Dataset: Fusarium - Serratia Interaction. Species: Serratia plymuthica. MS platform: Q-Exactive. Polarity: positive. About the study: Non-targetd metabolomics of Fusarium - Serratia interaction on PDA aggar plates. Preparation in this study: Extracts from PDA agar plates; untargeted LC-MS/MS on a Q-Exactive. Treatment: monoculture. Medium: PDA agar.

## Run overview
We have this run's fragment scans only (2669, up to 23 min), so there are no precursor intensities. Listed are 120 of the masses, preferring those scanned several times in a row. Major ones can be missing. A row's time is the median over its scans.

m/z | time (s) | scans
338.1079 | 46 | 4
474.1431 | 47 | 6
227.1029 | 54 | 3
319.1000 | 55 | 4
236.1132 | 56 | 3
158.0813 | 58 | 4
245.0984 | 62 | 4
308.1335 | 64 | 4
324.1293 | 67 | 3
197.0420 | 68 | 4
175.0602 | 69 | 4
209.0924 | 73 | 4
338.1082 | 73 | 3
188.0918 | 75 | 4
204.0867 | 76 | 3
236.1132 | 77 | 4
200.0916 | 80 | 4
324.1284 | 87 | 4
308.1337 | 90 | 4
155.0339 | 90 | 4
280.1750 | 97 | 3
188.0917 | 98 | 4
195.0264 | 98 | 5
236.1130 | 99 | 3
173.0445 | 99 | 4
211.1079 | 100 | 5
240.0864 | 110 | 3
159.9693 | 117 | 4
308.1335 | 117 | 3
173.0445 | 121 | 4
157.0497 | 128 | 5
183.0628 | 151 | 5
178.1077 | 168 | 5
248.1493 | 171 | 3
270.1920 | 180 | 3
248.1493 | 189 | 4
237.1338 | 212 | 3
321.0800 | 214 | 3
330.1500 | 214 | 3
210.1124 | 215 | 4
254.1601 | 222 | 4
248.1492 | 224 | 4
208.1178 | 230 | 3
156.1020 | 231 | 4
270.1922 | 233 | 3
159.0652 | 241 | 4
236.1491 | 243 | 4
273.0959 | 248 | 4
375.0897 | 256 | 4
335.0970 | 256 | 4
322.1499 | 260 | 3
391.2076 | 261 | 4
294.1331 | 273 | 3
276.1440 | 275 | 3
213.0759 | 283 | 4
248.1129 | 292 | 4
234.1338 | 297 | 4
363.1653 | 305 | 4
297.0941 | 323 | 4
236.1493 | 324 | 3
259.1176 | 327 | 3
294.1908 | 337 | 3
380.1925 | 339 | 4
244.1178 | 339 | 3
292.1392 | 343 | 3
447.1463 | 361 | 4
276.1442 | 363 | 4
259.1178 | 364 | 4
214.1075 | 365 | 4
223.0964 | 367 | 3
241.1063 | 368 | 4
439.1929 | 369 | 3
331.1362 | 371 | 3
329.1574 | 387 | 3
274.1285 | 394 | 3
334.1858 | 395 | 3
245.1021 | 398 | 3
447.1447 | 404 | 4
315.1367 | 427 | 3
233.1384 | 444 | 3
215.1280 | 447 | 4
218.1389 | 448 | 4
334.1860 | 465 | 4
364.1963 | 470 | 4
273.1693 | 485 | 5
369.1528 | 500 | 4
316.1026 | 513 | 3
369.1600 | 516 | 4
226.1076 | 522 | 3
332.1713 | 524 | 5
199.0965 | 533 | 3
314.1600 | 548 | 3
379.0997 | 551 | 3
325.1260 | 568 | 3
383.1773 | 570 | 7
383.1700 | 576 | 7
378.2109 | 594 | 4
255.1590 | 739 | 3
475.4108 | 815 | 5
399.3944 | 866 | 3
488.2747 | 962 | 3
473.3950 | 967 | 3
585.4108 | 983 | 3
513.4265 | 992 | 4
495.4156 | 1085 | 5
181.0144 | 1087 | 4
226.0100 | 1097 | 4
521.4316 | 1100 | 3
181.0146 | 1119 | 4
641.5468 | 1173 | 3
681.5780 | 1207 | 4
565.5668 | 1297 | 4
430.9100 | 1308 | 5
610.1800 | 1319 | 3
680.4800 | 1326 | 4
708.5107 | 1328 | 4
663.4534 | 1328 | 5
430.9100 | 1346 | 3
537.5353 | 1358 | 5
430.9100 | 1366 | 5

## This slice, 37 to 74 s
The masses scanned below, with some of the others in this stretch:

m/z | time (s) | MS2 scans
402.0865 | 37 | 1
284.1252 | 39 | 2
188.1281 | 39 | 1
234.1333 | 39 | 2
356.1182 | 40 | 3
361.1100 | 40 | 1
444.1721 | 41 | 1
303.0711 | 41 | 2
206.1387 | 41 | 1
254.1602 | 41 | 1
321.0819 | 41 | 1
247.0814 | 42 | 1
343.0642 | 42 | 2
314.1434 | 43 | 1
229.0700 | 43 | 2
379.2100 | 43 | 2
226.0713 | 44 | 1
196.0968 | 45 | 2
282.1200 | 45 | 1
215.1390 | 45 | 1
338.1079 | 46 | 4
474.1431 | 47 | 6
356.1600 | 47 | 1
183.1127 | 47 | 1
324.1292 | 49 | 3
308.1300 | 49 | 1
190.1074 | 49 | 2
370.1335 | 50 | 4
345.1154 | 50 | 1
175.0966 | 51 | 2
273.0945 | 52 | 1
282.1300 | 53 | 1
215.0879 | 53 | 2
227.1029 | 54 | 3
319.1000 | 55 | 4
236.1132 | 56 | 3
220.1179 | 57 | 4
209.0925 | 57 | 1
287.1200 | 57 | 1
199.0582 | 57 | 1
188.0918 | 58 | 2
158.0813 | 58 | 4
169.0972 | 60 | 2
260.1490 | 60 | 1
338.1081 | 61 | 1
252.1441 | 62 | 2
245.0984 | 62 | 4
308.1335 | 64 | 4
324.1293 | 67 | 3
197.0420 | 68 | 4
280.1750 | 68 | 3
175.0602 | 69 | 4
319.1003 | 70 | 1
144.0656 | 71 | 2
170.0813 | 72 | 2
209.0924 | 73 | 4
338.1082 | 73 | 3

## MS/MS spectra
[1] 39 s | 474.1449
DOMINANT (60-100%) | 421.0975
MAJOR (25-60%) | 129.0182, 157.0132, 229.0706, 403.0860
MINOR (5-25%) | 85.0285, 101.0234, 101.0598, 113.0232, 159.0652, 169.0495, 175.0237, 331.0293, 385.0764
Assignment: Ion C16H28NO15+, likely [M+NH4]+ of C16H24O15; structure open. (p = 0.86).
Peaks:
- 85.0285 C4H5O2+
- 101.0234 C4H5O3+
- 101.0598 C5H9O2+
- 113.0232 C5H5O3+
- 129.0182 C5H5O4+
- 157.0132 C6H5O5+
- 159.0652 C7H11O4+
- 169.0495 C8H9O4+
- 175.0237 C6H7O6+
- 229.0706 C10H13O6+
- 385.0764 C16H17O11+
- 403.0860 C16H19O12+
- 421.0975 C16H21O13+ loss of 2 H2O + NH3

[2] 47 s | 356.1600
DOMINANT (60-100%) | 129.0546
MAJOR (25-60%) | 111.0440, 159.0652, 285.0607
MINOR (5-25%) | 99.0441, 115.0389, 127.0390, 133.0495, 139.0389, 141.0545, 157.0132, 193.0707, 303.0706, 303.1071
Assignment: By mass alone: 127.0390 C6H7O3+, 115.0389 C5H7O3+, 111.0440 C6H7O2+, 99.0441 C5H7O2+.

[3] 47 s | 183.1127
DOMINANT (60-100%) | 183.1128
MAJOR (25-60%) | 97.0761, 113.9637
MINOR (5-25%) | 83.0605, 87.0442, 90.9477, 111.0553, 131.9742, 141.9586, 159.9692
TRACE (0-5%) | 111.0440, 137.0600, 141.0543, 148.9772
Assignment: Ion formula probably C9H15N2O2+. The call may need more than this one scan.

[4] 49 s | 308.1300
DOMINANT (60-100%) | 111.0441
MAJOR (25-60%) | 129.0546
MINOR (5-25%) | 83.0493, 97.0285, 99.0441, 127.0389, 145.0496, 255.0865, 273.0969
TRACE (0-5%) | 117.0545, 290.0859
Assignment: By mass alone: 111.0441 C6H7O2+, 99.0441 C5H7O2+, 97.0285 C5H5O2+, 83.0493 C5H7O+.

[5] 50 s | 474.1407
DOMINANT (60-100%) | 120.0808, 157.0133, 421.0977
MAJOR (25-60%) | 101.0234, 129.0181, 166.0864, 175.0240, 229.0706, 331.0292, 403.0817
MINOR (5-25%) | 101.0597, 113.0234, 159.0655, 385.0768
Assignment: By mass alone: 120.0808 C8H10N+, 113.0234 C5H5O3+, 101.0597 C5H9O2+, 101.0234 C4H5O3+.

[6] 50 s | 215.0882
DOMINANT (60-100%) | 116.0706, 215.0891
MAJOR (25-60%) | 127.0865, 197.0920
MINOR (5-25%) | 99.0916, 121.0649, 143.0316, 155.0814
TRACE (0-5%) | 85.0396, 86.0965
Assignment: Unassigned.

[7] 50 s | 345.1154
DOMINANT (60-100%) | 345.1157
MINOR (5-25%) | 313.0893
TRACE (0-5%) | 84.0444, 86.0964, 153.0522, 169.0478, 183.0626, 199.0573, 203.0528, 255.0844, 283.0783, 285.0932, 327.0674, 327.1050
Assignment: Ion C13H22NaO9+, likely [M+Na]+ of C13H22O9; structure open. (p = 0.71).
Peaks:
- 153.0522 C6H10NaO3+
- 169.0478 C6H10NaO4+
- 183.0626 C7H12NaO4+
- 199.0573 C7H12NaO5+
- 203.0528 C6H12NaO6+
- 255.0844 C10H16NaO6+ loss of C3H6O3
- 283.0783 C11H16NaO7+ loss of C2H6O2
- 285.0932 C11H18NaO7+ loss of C2H4O2
- 313.0893 C12H18NaO8+ loss of CH4O
- 327.1050 C13H20NaO8+ loss of H2O
- 345.1157 precursor

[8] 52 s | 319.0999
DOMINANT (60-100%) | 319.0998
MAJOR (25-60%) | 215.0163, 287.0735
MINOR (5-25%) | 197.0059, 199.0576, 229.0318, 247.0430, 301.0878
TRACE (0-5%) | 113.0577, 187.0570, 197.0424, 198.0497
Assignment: Ion C11H20NaO9+, likely [M+Na]+ of C11H20O9; structure open. (p = 0.80).
Peaks:
- 113.0577 C4H10NaO2+
- 187.0570 C6H12NaO5+
- 197.0424 C7H10NaO5+
- 199.0576 C7H12NaO5+
- 215.0163 C6H8NaO7+
- 229.0318 C7H10NaO7+ loss of C4H10O2
- 247.0430 C7H12NaO8+ loss of C4H8O
- 287.0735 C10H16NaO8+ loss of CH4O
- 319.0998 precursor

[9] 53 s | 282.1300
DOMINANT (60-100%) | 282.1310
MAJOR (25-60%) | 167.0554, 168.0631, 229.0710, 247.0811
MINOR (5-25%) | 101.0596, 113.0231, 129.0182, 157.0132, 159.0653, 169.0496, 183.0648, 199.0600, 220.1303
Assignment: Ion C12H21NNaO5+, likely [M+Na]+ of C12H21NO5; structure open. Another ion of the same compound would help confirm this. (p = 0.72).
Peaks:
- 101.0596 C5H9O2+
- 113.0231 C5H5O3+
- 129.0182 C5H5O4+
- 157.0132 C6H5O5+
- 159.0653 C7H11O4+
- 168.0631 C6H11NNaO3+
- 169.0496 C8H9O4+
- 183.0648 C9H11O4+
- 199.0600 C9H11O5+
- 220.1303 C11H19NNaO2+ loss of CH2O3
- 282.1310 precursor

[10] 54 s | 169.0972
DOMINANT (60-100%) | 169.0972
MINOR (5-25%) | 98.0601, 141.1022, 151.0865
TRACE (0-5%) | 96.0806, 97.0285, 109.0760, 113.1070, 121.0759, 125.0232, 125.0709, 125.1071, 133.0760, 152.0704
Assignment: Tentatively Cyclo(-Ala-Pro), CC1N=C(O)C2CCCN2C1=O (C8H12N2O2, [M+H]+). (p = 0.62).
Peaks:
- 96.0806 C6H10N+ loss of C2H3NO2
- 97.0285 C5H5O2+ loss of C3H8N2
- 98.0601 C5H8NO+ loss of C3H5NO
- 109.0760 C6H9N2+ loss of C2H4O2
- 113.1070 C6H13N2+ loss of C2O2
- 121.0759 C7H9N2+ loss of CH4O2
- 125.0709 C6H9N2O+ loss of C2H4O
- 125.1071 C7H13N2+ loss of CO2
- 133.0760 C8H9N2+ loss of 2 H2O
- 141.1022 C7H13N2O+ loss of CO
- 151.0865 C8H11N2O+ loss of H2O
- 152.0704 C8H10NO2+ loss of NH3
- 169.0972 precursor
Structure candidates for C8H12N2O2 [M+H]+, most likely first:
- Cyclo(-Ala-Pro), CC1N=C(O)C2CCCN2C1=O (0.62)
- 3-[2-[[(Z)-3-oxoprop-1-enyl]amino]ethylamino]prop-2-enal, O=CC=CNCCNC=CC=O (0.05)
- none of these (0.33)

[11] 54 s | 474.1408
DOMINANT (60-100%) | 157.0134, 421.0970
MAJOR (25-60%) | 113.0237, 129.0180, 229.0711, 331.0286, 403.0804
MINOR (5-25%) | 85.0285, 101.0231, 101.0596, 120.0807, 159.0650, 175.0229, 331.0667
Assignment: By mass alone: 120.0807 C8H10N+, 113.0237 C5H5O3+, 101.0231 C4H5O3+, 85.0285 C4H5O2+.

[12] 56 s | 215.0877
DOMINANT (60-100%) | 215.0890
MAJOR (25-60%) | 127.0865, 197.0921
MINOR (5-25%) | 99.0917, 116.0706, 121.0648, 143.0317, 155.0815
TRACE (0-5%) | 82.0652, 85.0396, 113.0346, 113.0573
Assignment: No confident match or formula.

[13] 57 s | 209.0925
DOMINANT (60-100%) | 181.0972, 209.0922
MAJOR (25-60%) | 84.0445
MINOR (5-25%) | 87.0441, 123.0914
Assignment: Tentatively Cyclo(Pro-Glu), O=C(O)CCC1NC(=O)C2CCCN2C1=O or a related isomer (C10H14N2O4, [M+H-H2O]+). (p = 0.51). Class: Carboxylic acids and derivatives.
Peaks:
- 84.0445 C4H6NO+
- 87.0441 C4H7O2+
- 123.0914 C7H11N2+ loss of C3H2O3
- 181.0972 C9H13N2O2+ loss of CO
- 209.0922 precursor

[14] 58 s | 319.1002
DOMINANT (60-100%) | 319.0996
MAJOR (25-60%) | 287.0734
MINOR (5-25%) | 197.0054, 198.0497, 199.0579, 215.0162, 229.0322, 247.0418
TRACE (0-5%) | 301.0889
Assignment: Ion C11H20NaO9+, likely [M+Na]+ of C11H20O9; structure open. (p = 0.91).
Peaks:
- 199.0579 C7H12NaO5+
- 215.0162 C6H8NaO7+
- 229.0322 C7H10NaO7+ loss of C4H10O2
- 247.0418 C7H12NaO8+ loss of C4H8O
- 287.0734 C10H16NaO8+ loss of CH4O
- 301.0889 C11H18NaO8+ loss of H2O
- 319.0996 precursor

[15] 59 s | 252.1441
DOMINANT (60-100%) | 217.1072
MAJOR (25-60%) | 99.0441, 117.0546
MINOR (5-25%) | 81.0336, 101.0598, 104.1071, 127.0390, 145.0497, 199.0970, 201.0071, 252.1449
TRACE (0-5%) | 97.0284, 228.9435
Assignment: Ion C10H22NO6+, likely [M+NH4]+ of C10H18O6; structure open. (p = 0.97).
Peaks:
- 81.0336 C5H5O+
- 97.0284 C5H5O2+
- 99.0441 C5H7O2+
- 101.0598 C5H9O2+
- 117.0546 C5H9O3+
- 127.0390 C6H7O3+
- 199.0970 C10H15O4+ loss of 2 H2O + NH3
- 217.1072 C10H17O5+ loss of H2O + NH3
- 252.1449 precursor

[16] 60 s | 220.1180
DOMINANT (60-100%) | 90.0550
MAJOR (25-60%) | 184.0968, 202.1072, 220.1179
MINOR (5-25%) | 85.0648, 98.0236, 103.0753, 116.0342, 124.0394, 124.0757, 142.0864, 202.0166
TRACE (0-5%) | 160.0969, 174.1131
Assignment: Ion C9H18NO5+, likely [M+H]+ of C9H17NO5; structure open. (p = 0.97).
Peaks:
- 85.0648 C5H9O+
- 90.0550 C3H8NO2+
- 98.0236 C4H4NO2+
- 103.0753 C5H11O2+
- 116.0342 C4H6NO3+
- 124.0394 C6H6NO2+
- 124.0757 C7H10NO+
- 142.0864 C7H12NO2+ loss of C2H6O3
- 160.0969 C7H14NO3+ loss of C2H4O2
- 174.1131 C8H16NO3+ loss of CH2O2
- 184.0968 C9H14NO3+ loss of 2 H2O
- 202.1072 C9H16NO4+ loss of H2O
- 220.1179 precursor
Structure candidates for C9H17NO5 [M+H]+, most likely first:
- pantothenic acid, CC(C)(CO)C(O)C(=O)NCCC(=O)O (0.42)
- none of these (0.58)

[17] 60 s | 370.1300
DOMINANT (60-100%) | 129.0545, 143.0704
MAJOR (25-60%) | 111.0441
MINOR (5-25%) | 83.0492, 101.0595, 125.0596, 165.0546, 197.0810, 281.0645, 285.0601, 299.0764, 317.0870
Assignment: By mass alone: 143.0704 C7H11O3+, 111.0441 C6H7O2+, 83.0492 C5H7O+.

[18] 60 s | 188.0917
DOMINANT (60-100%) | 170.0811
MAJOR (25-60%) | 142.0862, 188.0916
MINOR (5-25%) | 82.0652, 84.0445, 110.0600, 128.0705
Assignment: Ion C8H14NO4+, likely [M+H]+ of C8H13NO4; structure open. (p = 0.75).
Peaks:
- 82.0652 C5H8N+
- 84.0445 C4H6NO+
- 110.0600 C6H8NO+ loss of C2H6O3
- 128.0705 C6H10NO2+ loss of C2H4O2
- 142.0862 C7H12NO2+ loss of CH2O2
- 170.0811 C8H12NO3+ loss of H2O
- 188.0916 precursor

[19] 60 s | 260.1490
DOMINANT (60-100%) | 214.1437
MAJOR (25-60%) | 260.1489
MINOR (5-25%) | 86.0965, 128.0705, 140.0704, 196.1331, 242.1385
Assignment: Ion C12H22NO5+, likely [M+H]+ of C12H21NO5; structure open. (p = 0.99). Class: Carboxylic acids and derivatives.
Peaks:
- 86.0965 C5H12N+
- 128.0705 C6H10NO2+
- 140.0704 C7H10NO2+
- 196.1331 C11H18NO2+ loss of CH2O2 + H2O
- 214.1437 C11H20NO3+ loss of CH2O2
- 242.1385 C12H20NO4+ loss of H2O
- 260.1489 precursor

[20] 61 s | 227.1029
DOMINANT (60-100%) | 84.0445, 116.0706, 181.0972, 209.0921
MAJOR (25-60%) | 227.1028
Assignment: Comes out with scan 13, and the two masses fit one molecule, C10H14N2O4, as [M+H-H2O]+ there and [M+H]+ here. The ion is then C10H15N2O4+.
Peaks:
- 84.0445 C4H6NO+
- 116.0706 C5H10NO2+
- 181.0972 C9H13N2O2+ loss of CH2O2
- 209.0921 C10H13N2O3+ loss of H2O
- 227.1028 precursor
Structure candidates for C10H14N2O4 [M+H]+, most likely first:
- PyroGlu-Pro, O=C1CCC(C(=O)N2CCCC2C(=O)O)N1 (0.27)
- CC1=NC(C(=O)N2CCCC2C(=O)O)CO1 (0.05)
- Cyclo(Pro-Glu), O=C(O)CCC1NC(=O)C2CCCN2C1=O (0.03)
- none of these (0.65)

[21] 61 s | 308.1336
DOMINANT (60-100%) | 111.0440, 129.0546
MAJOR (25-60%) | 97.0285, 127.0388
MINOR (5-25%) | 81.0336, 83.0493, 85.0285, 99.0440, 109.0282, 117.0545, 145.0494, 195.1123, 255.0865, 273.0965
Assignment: Ion C12H22NO8+, likely [M+NH4]+ of C12H18O8; structure open. (p = 0.98).
Peaks:
- 81.0336 C5H5O+
- 83.0493 C5H7O+
- 85.0285 C4H5O2+
- 97.0285 C5H5O2+
- 99.0440 C5H7O2+
- 109.0282 C6H5O2+
- 111.0440 C6H7O2+
- 117.0545 C5H9O3+
- 127.0388 C6H7O3+
- 129.0546 C6H9O3+
- 145.0494 C6H9O4+
- 255.0865 C12H15O6+ loss of 2 H2O + NH3
- 273.0965 C12H17O7+ loss of H2O + NH3

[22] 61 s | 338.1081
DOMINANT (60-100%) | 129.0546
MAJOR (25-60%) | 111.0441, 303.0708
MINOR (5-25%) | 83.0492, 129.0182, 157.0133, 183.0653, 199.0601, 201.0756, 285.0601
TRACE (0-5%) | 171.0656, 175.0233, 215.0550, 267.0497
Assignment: The ion is C12H20NO10+. (p = 1.00).
Peaks:
- 83.0492 C5H7O+
- 111.0441 C6H7O2+
- 129.0182 C5H5O4+
- 129.0546 C6H9O3+
- 157.0133 C6H5O5+
- 171.0656 C8H11O4+
- 175.0233 C6H7O6+
- 183.0653 C9H11O4+
- 199.0601 C9H11O5+
- 201.0756 C9H13O5+
- 215.0550 C9H11O6+
- 267.0497 C12H11O7+
- 285.0601 C12H13O8+ loss of 2 H2O + NH3
- 303.0708 C12H15O9+ loss of H2O + NH3

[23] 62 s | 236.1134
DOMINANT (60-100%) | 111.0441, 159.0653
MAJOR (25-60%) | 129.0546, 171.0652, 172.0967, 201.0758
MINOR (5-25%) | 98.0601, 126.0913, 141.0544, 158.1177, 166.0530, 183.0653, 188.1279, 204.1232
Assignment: The ion is C9H18NO6+. This scan alone may not settle the call. (p = 0.90).
Peaks:
- 111.0441 C6H7O2+
- 129.0546 C6H9O3+
- 141.0544 C7H9O3+
- 158.1177 C8H16NO2+ loss of CH2O4
- 159.0653 C7H11O4+ loss of C2H7NO2
- 171.0652 C8H11O4+
- 172.0967 C8H14NO3+ loss of CH2O2 + H2O
- 183.0653 C9H11O4+ loss of 2 H2O + NH3
- 201.0758 C9H13O5+ loss of H2O + NH3

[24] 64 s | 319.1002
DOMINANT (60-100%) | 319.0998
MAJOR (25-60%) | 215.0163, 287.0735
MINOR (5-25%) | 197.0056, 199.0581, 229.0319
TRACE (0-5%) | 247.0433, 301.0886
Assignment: Ion C11H20NaO9+, likely [M+Na]+ of C11H20O9; structure open. (p = 0.91).
Peaks:
- 199.0581 C7H12NaO5+
- 215.0163 C6H8NaO7+
- 229.0319 C7H10NaO7+ loss of C4H10O2
- 247.0433 C7H12NaO8+ loss of C4H8O
- 287.0735 C10H16NaO8+ loss of CH4O
- 301.0886 C11H18NaO8+ loss of H2O
- 319.0998 precursor

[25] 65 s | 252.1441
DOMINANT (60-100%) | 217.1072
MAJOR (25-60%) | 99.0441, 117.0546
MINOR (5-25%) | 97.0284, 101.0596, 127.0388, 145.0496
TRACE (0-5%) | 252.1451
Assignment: The ion is C10H22NO6+. (p = 0.99).
Peaks:
- 97.0284 C5H5O2+
- 99.0441 C5H7O2+
- 101.0596 C5H9O2+
- 117.0546 C5H9O3+
- 127.0388 C6H7O3+
- 217.1072 C10H17O5+ loss of H2O + NH3
- 252.1451 precursor

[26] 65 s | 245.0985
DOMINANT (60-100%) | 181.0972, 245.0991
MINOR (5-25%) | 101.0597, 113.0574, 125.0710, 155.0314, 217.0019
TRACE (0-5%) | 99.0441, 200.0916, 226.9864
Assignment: By mass alone: 101.0597 C5H9O2+.

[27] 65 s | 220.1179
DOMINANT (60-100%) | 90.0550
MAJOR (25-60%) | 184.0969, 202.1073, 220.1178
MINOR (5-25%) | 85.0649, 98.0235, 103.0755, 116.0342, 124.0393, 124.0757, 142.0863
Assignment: Ion C9H18NO5+, likely [M+H]+ of C9H17NO5; structure open. (p = 0.98).
Peaks:
- 85.0649 C5H9O+
- 90.0550 C3H8NO2+
- 98.0235 C4H4NO2+
- 103.0755 C5H11O2+
- 116.0342 C4H6NO3+
- 124.0393 C6H6NO2+
- 124.0757 C7H10NO+
- 142.0863 C7H12NO2+ loss of C2H6O3
- 184.0969 C9H14NO3+ loss of 2 H2O
- 202.1073 C9H16NO4+ loss of H2O
- 220.1178 precursor
Structure candidates for C9H17NO5 [M+H]+, most likely first:
- pantothenic acid, CC(C)(CO)C(O)C(=O)NCCC(=O)O (0.43)
- none of these (0.57)

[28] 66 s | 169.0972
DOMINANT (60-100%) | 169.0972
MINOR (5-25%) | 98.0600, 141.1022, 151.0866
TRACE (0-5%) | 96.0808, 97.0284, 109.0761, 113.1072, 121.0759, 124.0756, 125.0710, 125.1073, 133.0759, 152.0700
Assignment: Tentatively Cyclo(-Ala-Pro), CC1N=C(O)C2CCCN2C1=O (C8H12N2O2, [M+H]+). (p = 0.61).
Peaks:
- 96.0808 C6H10N+ loss of C2H3NO2
- 97.0284 C5H5O2+ loss of C3H8N2
- 98.0600 C5H8NO+ loss of C3H5NO
- 109.0761 C6H9N2+ loss of C2H4O2
- 113.1072 C6H13N2+ loss of C2O2
- 121.0759 C7H9N2+ loss of CH4O2
- 124.0756 C7H10NO+ loss of CH3NO
- 125.0710 C6H9N2O+ loss of C2H4O
- 125.1073 C7H13N2+ loss of CO2
- 133.0759 C8H9N2+ loss of 2 H2O
- 141.1022 C7H13N2O+ loss of CO
- 151.0866 C8H11N2O+ loss of H2O
- 152.0700 C8H10NO2+ loss of NH3
- 169.0972 precursor
Structure candidates for C8H12N2O2 [M+H]+, most likely first:
- Cyclo(-Ala-Pro), CC1N=C(O)C2CCCN2C1=O (0.61)
- 3-[2-[[(Z)-3-oxoprop-1-enyl]amino]ethylamino]prop-2-enal, O=CC=CNCCNC=CC=O (0.05)
- none of these (0.34)

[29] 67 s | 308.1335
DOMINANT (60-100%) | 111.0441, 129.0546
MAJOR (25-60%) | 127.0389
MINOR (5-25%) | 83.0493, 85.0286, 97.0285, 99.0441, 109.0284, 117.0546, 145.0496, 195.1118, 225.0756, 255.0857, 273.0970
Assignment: Ion C12H22NO8+, likely [M+NH4]+ of C12H18O8; structure open. (p = 0.98).
Peaks:
- 83.0493 C5H7O+
- 85.0286 C4H5O2+
- 97.0285 C5H5O2+
- 99.0441 C5H7O2+
- 109.0284 C6H5O2+
- 111.0441 C6H7O2+
- 117.0546 C5H9O3+
- 127.0389 C6H7O3+
- 129.0546 C6H9O3+
- 145.0496 C6H9O4+
- 225.0756 C11H13O5+
- 255.0857 C12H15O6+ loss of 2 H2O + NH3
- 273.0970 C12H17O7+ loss of H2O + NH3

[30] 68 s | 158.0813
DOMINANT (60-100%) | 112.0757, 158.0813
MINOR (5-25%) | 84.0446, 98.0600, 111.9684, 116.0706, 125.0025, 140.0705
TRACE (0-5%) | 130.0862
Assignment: Ion C7H12NO3+, likely [M+H]+ of C7H11NO3; structure open. (p = 0.94).
Peaks:
- 84.0446 C4H6NO+ loss of C3H6O2
- 98.0600 C5H8NO+ loss of C2H4O2
- 112.0757 C6H10NO+ loss of CH2O2
- 116.0706 C5H10NO2+ loss of C2H2O
- 130.0862 C6H12NO2+ loss of CO
- 140.0705 C7H10NO2+ loss of H2O
- 158.0813 precursor
Structure candidates for C7H11NO3 [M+H]+, most likely first:
- N-acetylproline, CC(=O)N1CCCC1C(=O)O (0.17)
- none of these (0.83)

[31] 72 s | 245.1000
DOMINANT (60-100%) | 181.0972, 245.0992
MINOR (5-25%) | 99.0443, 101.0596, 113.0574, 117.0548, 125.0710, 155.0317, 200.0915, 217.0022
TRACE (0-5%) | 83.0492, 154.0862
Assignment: Ion formula probably C9H18NaO6+. The call may need more than this one scan. Some main peaks are unassigned, so the spectrum may be mixed.

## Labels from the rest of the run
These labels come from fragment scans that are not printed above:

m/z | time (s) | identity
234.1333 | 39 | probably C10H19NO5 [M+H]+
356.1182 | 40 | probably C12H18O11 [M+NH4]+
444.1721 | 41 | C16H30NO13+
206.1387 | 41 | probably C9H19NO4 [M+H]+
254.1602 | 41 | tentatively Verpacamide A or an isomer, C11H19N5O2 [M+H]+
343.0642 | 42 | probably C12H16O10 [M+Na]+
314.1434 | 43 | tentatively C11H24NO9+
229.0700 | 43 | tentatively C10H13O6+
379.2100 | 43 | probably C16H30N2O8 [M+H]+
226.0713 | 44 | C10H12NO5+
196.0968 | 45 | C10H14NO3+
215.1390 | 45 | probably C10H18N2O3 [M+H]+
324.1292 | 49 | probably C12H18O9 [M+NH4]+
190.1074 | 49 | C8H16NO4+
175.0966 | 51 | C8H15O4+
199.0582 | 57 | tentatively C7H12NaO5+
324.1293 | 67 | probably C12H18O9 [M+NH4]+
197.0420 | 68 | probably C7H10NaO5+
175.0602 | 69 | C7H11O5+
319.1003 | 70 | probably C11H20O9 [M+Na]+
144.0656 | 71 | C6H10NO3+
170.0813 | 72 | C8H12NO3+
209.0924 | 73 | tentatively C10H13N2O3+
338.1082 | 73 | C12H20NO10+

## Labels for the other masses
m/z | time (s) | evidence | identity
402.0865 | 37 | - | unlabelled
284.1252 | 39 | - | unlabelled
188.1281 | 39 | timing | probably [M+H-H2O]+ of the molecule that gives 206.1387 (C9H19NO4)
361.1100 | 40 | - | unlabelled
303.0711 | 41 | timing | probably [M+H-2H2O]+ of the molecule that gives 356.1182 (C12H18O11)
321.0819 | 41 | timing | probably [M+H]+ of the molecule that gives 343.0642 (C12H16O10)
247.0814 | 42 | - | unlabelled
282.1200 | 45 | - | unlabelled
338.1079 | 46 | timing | probably [M+NH4]+ of the molecule that gives 343.0642 (C12H16O10)
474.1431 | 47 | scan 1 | probably C16H24O15 [M+NH4]+
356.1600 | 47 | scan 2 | unlabelled
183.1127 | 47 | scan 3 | tentatively C9H15N2O2+
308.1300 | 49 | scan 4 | unlabelled
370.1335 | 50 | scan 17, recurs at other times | unlabelled (perhaps background, or a peak's tail)
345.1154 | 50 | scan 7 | probably C13H22O9 [M+Na]+
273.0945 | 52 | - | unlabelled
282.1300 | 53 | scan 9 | probably C12H21NO5 [M+Na]+
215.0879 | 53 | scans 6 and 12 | unlabelled
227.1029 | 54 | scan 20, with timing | probably [M+H]+ of the molecule that gives 209.0925 (tentatively Cyclo(Pro-Glu) or an isomer)
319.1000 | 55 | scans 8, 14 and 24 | probably C11H20O9 [M+Na]+
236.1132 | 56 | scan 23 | probably C9H18NO6+
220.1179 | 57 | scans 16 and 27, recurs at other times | probably C9H17NO5 [M+H]+ (perhaps background, or a peak's tail)
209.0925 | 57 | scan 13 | tentatively Cyclo(Pro-Glu) or an isomer, C10H14N2O4 [M+H-H2O]+
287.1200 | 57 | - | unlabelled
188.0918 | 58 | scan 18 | probably C8H13NO4 [M+H]+
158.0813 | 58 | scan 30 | probably C7H11NO3 [M+H]+
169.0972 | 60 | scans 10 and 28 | tentatively Cyclo(-Ala-Pro), C8H12N2O2 [M+H]+
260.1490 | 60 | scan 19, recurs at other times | probably C12H21NO5 [M+H]+ (perhaps background, or a peak's tail)
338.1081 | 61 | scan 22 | C12H20NO10+
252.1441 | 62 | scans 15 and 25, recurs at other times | probably C10H18O6 [M+NH4]+ (perhaps background, or a peak's tail)
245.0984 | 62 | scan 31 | tentatively C9H18NaO6+ (the spectrum may be mixed)
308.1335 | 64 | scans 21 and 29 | probably C12H18O8 [M+NH4]+
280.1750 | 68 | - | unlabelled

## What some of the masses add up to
- At 40 s, 2 masses probably come from one molecule, C12H18O11: 356.1182 [M+NH4]+ and 303.0711 [M+H-2H2O]+.
- At 41 s, 2 masses probably come from one molecule, C9H19NO4: 206.1387 [M+H]+ and 188.1281 [M+H-H2O]+.
- At 42 s, 3 masses probably come from one molecule, C12H16O10: 343.0642 [M+Na]+, 321.0819 [M+H]+ and 338.1079 [M+NH4]+.
- At 57 s, 2 masses probably come from one molecule, tentatively Cyclo(Pro-Glu) or an isomer (C10H14N2O4): 209.0925 [M+H-H2O]+ and 227.1029 [M+H]+.